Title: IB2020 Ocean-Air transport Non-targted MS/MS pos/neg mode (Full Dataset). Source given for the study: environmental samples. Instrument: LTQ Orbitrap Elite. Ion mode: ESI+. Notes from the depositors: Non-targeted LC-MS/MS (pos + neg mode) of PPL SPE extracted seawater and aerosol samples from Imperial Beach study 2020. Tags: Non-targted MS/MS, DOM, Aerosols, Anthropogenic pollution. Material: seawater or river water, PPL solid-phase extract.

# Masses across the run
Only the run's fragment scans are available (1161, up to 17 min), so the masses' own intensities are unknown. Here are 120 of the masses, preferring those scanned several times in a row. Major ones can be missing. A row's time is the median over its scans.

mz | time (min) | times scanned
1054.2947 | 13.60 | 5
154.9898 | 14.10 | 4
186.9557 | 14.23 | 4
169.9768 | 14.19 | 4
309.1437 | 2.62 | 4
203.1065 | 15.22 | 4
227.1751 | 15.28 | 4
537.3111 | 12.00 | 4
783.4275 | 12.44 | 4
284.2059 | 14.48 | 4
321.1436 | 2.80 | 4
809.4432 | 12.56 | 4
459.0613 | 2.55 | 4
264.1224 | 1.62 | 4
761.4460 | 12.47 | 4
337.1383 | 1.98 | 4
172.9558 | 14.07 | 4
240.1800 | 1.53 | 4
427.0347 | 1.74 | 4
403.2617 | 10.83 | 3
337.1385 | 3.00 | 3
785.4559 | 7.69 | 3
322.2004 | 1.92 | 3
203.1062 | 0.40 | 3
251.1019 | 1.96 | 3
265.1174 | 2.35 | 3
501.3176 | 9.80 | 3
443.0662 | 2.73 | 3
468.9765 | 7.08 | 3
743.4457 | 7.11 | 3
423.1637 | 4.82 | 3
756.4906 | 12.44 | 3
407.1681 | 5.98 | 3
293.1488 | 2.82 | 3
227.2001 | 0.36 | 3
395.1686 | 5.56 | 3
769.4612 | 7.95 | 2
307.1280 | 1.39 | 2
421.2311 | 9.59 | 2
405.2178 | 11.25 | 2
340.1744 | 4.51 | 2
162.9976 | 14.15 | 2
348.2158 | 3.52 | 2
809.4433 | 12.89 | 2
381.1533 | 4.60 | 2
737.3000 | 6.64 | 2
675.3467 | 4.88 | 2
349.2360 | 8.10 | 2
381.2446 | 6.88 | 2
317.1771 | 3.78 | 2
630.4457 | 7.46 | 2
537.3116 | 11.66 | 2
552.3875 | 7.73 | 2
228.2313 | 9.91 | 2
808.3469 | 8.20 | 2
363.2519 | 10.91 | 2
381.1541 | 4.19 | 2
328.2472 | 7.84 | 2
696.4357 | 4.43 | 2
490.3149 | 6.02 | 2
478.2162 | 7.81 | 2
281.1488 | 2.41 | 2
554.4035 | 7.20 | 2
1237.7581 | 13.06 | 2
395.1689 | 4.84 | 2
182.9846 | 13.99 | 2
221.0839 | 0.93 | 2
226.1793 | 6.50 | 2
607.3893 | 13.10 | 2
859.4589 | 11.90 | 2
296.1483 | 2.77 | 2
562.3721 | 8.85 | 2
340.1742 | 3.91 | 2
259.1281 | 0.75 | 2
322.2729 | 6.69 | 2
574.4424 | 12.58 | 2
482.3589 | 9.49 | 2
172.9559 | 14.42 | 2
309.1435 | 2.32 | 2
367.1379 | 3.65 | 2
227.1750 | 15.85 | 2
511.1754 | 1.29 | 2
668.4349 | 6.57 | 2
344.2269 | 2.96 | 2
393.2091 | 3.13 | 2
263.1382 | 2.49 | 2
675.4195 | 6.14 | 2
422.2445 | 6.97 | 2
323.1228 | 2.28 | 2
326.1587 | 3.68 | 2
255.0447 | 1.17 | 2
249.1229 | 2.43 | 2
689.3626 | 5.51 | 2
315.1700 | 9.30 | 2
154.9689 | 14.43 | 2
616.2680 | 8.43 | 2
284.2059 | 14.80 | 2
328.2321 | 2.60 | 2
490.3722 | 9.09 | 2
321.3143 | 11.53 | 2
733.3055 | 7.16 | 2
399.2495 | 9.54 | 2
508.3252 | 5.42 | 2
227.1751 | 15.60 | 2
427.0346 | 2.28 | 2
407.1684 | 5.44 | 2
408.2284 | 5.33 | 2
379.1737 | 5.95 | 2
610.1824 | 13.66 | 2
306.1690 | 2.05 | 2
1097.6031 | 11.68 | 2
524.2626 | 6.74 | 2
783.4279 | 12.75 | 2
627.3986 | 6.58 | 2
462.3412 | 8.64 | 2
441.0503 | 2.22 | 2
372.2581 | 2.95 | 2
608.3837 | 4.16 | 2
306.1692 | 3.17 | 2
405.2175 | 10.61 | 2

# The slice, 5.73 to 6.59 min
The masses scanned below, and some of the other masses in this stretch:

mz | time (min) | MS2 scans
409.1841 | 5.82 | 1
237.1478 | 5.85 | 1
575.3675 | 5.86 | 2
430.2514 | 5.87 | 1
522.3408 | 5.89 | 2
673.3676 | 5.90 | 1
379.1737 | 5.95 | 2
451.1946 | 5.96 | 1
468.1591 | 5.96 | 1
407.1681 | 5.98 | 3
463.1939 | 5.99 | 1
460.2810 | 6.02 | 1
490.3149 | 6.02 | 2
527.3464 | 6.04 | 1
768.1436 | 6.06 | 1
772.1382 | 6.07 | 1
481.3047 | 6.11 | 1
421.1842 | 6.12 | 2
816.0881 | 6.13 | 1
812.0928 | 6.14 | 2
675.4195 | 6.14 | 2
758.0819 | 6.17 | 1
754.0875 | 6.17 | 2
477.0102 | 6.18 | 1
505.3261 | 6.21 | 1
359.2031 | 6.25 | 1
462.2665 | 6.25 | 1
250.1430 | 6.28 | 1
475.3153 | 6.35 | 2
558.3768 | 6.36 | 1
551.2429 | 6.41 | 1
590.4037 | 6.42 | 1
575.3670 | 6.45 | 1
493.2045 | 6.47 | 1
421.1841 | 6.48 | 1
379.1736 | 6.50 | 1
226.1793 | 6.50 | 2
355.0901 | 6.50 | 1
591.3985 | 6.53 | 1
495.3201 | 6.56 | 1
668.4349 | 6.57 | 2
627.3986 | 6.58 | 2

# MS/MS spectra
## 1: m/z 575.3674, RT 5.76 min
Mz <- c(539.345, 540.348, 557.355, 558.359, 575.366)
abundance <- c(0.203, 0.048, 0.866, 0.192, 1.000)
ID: Ion formula probably C32H51N2O7+. (p = 0.63).
Peak assignments:
539.345 = C32H47N2O5+ (2 H2O lost)
557.355 = C32H49N2O6+ (H2O lost)
575.366 = C32H51N2O7+ precursor

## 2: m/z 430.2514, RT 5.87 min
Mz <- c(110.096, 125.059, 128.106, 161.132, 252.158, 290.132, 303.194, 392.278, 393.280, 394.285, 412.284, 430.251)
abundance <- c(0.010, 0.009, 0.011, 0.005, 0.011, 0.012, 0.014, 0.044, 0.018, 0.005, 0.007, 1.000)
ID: Small ions: 161.132 C12H17+, 128.106 C7H14NO+, 125.059 C7H9O2+, 110.096 C7H12N+. No formula scored well. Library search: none.

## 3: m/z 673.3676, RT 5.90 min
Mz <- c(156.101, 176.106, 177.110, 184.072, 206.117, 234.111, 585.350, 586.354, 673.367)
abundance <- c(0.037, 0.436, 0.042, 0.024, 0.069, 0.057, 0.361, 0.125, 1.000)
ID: Small ions: 156.101 C8H14NO2+. Tentative formulas, best first: C36H53N2O10+, score 0.23. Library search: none.

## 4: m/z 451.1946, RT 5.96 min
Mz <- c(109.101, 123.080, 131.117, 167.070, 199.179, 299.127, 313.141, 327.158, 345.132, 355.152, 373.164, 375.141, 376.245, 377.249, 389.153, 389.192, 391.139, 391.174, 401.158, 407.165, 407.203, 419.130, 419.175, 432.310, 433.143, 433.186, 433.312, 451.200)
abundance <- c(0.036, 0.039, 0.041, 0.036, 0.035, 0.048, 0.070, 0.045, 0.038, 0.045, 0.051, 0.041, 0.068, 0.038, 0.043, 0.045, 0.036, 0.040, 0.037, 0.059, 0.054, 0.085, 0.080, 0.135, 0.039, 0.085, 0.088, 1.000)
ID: Precursor loses CO2 to 407.203. Small ions: 167.070 C9H11O3+, 131.117 C6H15N2O+, 123.080 C8H11O+, 109.101 C8H13+. No formula scored well. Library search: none.

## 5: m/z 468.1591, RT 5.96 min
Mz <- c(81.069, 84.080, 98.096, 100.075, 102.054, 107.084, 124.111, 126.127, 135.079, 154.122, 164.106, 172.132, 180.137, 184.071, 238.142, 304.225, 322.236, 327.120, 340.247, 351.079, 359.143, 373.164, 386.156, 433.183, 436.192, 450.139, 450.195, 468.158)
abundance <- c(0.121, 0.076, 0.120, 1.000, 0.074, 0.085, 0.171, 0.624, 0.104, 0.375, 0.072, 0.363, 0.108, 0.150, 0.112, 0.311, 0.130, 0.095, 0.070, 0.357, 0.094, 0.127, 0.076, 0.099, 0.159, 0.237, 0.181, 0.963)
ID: Small ions: 172.132 C9H18NO2+, 164.106 C10H14NO+, 154.122 C9H16NO+, 135.079 C9H11O+, 126.127 C8H16N+, 124.111 C8H14N+, 107.084 C8H11+, 102.054 C4H8NO2+, 100.075 C5H10NO+, 98.096 C6H12N+, 84.080 C5H10N+, 81.069 C6H9+. No formula scored well. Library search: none.

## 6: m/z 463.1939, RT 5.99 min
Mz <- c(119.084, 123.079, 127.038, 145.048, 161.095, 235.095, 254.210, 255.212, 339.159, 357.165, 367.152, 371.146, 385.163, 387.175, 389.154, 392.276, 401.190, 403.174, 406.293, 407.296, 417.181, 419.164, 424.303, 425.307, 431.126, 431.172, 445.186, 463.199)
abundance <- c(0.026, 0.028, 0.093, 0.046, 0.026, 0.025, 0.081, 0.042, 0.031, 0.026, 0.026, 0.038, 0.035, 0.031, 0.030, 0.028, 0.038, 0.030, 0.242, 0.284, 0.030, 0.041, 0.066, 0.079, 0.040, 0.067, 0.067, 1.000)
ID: Small ions: 161.095 C11H13O+, 127.038 C6H7O3+, 123.079 C8H11O+, 119.084 C9H11+. No formula scored well. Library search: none.

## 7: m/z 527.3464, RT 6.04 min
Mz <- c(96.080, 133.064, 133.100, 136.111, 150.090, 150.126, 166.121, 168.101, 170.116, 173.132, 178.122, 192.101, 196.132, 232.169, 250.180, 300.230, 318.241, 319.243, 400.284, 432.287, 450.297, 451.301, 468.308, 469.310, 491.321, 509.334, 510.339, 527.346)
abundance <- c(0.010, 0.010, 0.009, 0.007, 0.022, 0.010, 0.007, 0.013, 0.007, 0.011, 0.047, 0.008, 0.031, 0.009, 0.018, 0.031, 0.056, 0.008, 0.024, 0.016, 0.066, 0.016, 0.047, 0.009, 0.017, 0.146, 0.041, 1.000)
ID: The ion is C31H47N2O5+. (p = 0.99).
Peak assignments:
96.080 = C6H10N+
133.064 = C9H9O+
133.100 = C10H13+
136.111 = C9H14N+
150.090 = C9H12NO+
150.126 = C10H16N+
166.121 = C10H16NO+
168.101 = C9H14NO2+
170.116 = C9H16NO2+
173.132 = C13H17+
178.122 = C11H16NO+
192.101 = C11H14NO2+
196.132 = C11H18NO2+
232.169 = C15H22NO+
300.230 = C20H30NO+
318.241 = C20H32NO2+
400.284 = C28H36N2+•
432.287 = C29H38NO2+
450.297 = C29H40NO3+ (C2H7NO2 lost)
468.308 = C29H42NO4+ (C2H5NO lost)
509.334 = C31H45N2O4+ (H2O lost)
527.346 = C31H47N2O5+ precursor

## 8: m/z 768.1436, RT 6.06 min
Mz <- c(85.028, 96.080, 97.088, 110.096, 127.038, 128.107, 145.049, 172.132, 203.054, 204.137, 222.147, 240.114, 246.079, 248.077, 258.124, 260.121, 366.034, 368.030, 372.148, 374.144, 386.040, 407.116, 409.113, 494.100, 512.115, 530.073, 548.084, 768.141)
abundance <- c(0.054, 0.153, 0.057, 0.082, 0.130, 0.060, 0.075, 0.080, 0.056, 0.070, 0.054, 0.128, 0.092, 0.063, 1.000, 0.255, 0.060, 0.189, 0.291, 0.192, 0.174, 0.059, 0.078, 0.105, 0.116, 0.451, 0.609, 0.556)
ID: Small ions: 145.049 C6H9O4+, 128.107 C7H14NO+, 127.038 C6H7O3+, 110.096 C7H12N+, 96.080 C6H10N+, 85.028 C4H5O2+. No formula scored well. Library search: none.

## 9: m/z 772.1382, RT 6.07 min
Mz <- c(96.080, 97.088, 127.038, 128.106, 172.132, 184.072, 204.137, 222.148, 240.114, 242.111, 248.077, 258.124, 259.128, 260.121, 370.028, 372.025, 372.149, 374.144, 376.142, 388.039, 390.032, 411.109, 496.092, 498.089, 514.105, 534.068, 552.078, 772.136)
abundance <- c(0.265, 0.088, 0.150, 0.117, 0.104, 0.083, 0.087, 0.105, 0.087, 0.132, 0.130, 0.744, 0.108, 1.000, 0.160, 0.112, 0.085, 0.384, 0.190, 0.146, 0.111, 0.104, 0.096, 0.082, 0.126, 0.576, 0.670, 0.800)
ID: Small ions: 172.132 C9H18NO2+, 128.106 C7H14NO+, 127.038 C6H7O3+, 96.080 C6H10N+. No formula scored well. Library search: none.

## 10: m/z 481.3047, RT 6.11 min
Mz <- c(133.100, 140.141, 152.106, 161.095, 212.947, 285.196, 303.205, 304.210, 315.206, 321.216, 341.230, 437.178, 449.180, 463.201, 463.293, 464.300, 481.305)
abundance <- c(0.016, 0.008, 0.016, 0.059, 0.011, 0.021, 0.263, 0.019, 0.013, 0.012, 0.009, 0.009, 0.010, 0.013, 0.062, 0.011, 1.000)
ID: Ion formula probably C29H41N2O4+. (p = 0.80).
Structure candidates for C29H40N2O4 [M+H]+, most likely first:
CCC1C(C)CC2C1C=CC1C3CC=CC(=O)NCCCC4NC(=O)C(=C4O)C(=O)CCC3CC12 (in silico) 13%
something else 87%
Peak assignments:
133.100 = C10H13+
152.106 = C9H14NO+
161.095 = C11H13O+
303.205 = C18H27N2O2+ (C11H14O2 lost)
315.206 = C19H27N2O2+ (C10H14O2 lost)
321.216 = C18H29N2O3+ (C11H12O lost)
463.293 = C29H39N2O3+ (H2O lost)
481.305 = C29H41N2O4+ precursor

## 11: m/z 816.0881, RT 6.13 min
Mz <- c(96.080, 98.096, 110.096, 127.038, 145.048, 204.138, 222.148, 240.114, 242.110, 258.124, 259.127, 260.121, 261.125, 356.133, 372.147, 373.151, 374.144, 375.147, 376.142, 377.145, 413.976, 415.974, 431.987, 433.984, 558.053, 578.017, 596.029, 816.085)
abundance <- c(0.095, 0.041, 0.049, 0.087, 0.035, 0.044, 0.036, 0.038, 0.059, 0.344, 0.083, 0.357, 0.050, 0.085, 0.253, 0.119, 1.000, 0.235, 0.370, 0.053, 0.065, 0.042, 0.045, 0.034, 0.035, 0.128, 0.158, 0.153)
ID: Small ions: 127.038 C6H7O3+, 96.080 C6H10N+. No formula scored well. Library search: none.

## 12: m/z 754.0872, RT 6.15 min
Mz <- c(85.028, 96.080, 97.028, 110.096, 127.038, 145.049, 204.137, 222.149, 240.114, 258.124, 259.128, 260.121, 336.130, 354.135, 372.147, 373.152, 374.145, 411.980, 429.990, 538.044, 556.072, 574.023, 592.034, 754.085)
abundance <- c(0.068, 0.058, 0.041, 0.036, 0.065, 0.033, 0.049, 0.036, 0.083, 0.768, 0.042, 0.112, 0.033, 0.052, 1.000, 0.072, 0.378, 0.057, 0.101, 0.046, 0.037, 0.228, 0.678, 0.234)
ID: Precursor loses C6H10O5 to 592.034, C6H12O6 to 574.023. Small ions: 127.038 C6H7O3+, 96.080 C6H10N+, 85.028 C4H5O2+. No formula scored well. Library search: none.

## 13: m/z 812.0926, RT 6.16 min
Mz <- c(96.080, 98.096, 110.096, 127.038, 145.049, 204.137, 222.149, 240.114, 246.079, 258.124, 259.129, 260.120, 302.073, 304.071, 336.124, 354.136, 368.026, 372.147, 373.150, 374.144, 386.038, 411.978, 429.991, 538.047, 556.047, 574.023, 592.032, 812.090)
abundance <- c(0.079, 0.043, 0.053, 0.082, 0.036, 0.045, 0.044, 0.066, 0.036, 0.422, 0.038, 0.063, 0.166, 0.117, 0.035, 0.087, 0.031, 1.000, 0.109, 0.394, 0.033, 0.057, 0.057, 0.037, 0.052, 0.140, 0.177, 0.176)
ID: Small ions: 127.038 C6H7O3+, 110.096 C7H12N+, 96.080 C6H10N+. No formula scored well. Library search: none.

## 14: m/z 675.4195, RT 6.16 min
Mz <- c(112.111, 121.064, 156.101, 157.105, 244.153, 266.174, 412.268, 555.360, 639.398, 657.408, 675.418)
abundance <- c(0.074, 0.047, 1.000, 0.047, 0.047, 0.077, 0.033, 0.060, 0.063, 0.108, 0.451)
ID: Best formula C37H58N2O9 as [M+H]+; not identified further.
Peak assignments:
112.111 = C7H14N+
121.064 = C8H9O+
156.101 = C8H14NO2+
244.153 = C12H22NO4+
266.174 = C15H24NO3+
555.360 = C29H51N2O8+ (C8H8O lost)
639.398 = C37H55N2O7+ (2 H2O lost)
657.408 = C37H57N2O8+ (H2O lost)
675.418 = C37H59N2O9+ precursor

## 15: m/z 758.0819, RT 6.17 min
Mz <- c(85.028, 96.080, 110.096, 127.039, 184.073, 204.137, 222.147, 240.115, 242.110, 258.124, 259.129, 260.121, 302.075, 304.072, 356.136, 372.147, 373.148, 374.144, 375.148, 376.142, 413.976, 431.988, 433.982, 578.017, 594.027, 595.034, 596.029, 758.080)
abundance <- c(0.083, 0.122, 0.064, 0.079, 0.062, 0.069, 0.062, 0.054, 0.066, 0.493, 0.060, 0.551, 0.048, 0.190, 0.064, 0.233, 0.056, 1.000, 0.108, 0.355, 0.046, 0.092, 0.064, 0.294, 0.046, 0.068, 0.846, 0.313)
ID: Precursor loses C6H10O5 to 596.029, C6H12O6 to 578.017. Small ions: 127.039 C6H7O3+, 110.096 C7H12N+, 96.080 C6H10N+, 85.028 C4H5O2+. No formula scored well. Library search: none.

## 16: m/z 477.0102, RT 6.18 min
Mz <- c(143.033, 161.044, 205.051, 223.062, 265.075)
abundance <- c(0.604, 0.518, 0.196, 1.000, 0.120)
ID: Small ions: 161.044 C6H9O5+, 143.033 C6H7O4+. No formula scored well. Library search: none.

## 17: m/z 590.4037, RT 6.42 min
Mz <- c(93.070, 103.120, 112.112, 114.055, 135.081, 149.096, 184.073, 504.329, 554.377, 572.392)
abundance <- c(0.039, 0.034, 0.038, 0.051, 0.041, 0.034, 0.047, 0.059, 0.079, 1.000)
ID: Ion formula probably C34H56NO7+. (p = 0.84).
Peak assignments:
114.055 = C5H8NO2+
135.081 = C9H11O+
504.329 = C29H46NO6+ (C5H10O lost)
572.392 = C34H54NO6+ (H2O lost)

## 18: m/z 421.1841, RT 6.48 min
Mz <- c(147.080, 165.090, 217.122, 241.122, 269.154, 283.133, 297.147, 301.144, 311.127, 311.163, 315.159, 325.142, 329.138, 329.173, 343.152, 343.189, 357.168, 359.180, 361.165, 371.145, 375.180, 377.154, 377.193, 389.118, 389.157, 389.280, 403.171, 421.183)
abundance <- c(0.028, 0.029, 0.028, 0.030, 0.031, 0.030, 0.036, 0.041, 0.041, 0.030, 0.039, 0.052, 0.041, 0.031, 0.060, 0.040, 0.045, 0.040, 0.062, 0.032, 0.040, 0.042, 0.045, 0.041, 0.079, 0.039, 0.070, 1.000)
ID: The ion is C22H29O8+. (p = 0.98).
Peak assignments:
147.080 = C10H11O+
165.090 = C10H13O2+
217.122 = C14H17O2+
241.122 = C16H17O2+ (C6H12O6 lost)
297.147 = C19H21O3+ (C3H8O5 lost)
311.163 = C20H23O3+ (C2H6O5 lost)
325.142 = C20H21O4+
329.173 = C20H25O4+ (C2H4O4 lost)
343.152 = C20H23O5+ (C2H6O3 lost)
343.189 = C21H27O4+ (CH2O4 lost)
357.168 = C21H25O5+ (CH2O2 + H2O lost)
377.193 = C21H29O6+ (CO2 lost)
389.157 = C21H25O7+ (CH4O lost)
421.183 = C22H29O8+ precursor

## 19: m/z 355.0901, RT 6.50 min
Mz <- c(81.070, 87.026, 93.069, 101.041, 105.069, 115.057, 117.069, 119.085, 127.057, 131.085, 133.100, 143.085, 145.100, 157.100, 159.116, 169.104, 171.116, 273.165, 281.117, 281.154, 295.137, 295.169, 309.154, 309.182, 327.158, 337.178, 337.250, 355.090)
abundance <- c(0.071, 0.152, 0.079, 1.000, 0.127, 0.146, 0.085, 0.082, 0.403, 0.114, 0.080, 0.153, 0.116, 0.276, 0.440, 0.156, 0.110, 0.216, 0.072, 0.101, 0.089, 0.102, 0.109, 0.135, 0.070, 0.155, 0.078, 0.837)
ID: Small ions: 157.100 C12H13+, 145.100 C11H13+, 143.085 C11H11+, 133.100 C10H13+, 131.085 C10H11+, 119.085 C9H11+, 117.069 C9H9+, 105.069 C8H9+, 93.069 C7H9+, 81.070 C6H9+. No formula scored well. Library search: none.

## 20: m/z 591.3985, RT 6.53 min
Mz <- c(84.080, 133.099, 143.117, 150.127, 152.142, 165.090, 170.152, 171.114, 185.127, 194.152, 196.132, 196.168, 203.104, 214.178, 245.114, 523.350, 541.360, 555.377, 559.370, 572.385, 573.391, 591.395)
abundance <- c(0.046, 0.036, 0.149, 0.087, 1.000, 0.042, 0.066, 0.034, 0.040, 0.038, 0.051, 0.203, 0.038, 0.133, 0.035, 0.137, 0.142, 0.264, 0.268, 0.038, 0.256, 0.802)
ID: Ion formula probably C33H55N2O7+. (p = 0.64).
Peak assignments:
84.080 = C5H10N+
143.117 = C7H15N2O+
150.127 = C10H16N+
152.142 = C10H18N+
165.090 = C10H13O2+
170.152 = C10H20NO+
196.132 = C11H18NO2+
196.168 = C12H22NO+
214.178 = C12H24NO2+
523.350 = C32H47N2O4+
541.360 = C32H49N2O5+
555.377 = C33H51N2O5+ (2 H2O lost)
559.370 = C32H51N2O6+ (CH4O lost)
591.395 = C33H55N2O7+ precursor

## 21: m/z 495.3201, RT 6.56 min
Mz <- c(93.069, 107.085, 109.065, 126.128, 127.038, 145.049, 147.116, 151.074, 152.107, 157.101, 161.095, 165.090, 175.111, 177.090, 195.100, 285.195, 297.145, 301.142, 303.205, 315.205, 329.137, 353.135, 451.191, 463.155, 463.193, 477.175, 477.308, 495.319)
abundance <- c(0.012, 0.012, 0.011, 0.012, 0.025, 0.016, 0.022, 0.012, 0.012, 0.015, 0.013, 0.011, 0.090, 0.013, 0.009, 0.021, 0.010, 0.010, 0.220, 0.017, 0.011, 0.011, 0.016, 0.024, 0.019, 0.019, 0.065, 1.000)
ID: Ion formula probably C30H43N2O4+. (p = 0.83).
Peak assignments:
93.069 = C7H9+
107.085 = C8H11+
109.065 = C7H9O+
126.128 = C8H16N+
127.038 = C6H7O3+
145.049 = C6H9O4+
147.116 = C11H15+
151.074 = C9H11O2+
152.107 = C9H14NO+
157.101 = C12H13+
161.095 = C11H13O+
165.090 = C10H13O2+
175.111 = C12H15O+
177.090 = C11H13O2+
195.100 = C11H15O3+
285.195 = C18H25N2O+
301.142 = C18H21O4+ (C12H22N2 lost)
303.205 = C18H27N2O2+ (C12H16O2 lost)
315.205 = C19H27N2O2+ (C11H16O2 lost)
477.308 = C30H41N2O3+ (H2O lost)
495.319 = C30H43N2O4+ precursor

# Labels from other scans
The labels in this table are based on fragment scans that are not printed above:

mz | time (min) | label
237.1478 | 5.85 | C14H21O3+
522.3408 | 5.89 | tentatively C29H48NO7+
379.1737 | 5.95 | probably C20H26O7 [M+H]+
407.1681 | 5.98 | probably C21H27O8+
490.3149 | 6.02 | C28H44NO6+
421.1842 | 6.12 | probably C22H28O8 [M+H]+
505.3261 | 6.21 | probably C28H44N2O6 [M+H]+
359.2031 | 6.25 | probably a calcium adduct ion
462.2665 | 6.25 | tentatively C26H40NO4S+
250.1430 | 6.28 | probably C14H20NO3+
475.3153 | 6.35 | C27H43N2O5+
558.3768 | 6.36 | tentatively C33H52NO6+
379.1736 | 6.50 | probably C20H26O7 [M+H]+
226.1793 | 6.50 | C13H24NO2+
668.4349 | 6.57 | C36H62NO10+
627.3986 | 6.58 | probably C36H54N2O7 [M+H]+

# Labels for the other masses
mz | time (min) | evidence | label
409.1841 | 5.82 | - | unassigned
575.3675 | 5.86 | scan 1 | tentatively C32H51N2O7+
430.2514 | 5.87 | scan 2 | unassigned
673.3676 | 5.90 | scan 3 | unassigned
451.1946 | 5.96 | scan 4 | unassigned
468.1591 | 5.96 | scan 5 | unassigned
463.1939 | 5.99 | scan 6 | unassigned
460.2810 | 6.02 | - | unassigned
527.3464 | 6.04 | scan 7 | C31H47N2O5+
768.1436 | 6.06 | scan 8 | unassigned
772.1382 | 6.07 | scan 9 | unassigned
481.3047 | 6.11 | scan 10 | tentatively C29H41N2O4+
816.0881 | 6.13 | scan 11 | unassigned
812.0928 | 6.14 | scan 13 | unassigned
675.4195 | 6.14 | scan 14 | probably C37H58N2O9 [M+H]+
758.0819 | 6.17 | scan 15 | unassigned
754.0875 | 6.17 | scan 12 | unassigned
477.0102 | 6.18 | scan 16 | unassigned
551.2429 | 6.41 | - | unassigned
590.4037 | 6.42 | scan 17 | tentatively C34H56NO7+
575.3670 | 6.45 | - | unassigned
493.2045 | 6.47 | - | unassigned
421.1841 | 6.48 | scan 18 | C22H29O8+
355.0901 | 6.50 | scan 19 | unassigned
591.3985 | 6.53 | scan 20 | tentatively C33H55N2O7+
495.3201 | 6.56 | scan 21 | tentatively C30H43N2O4+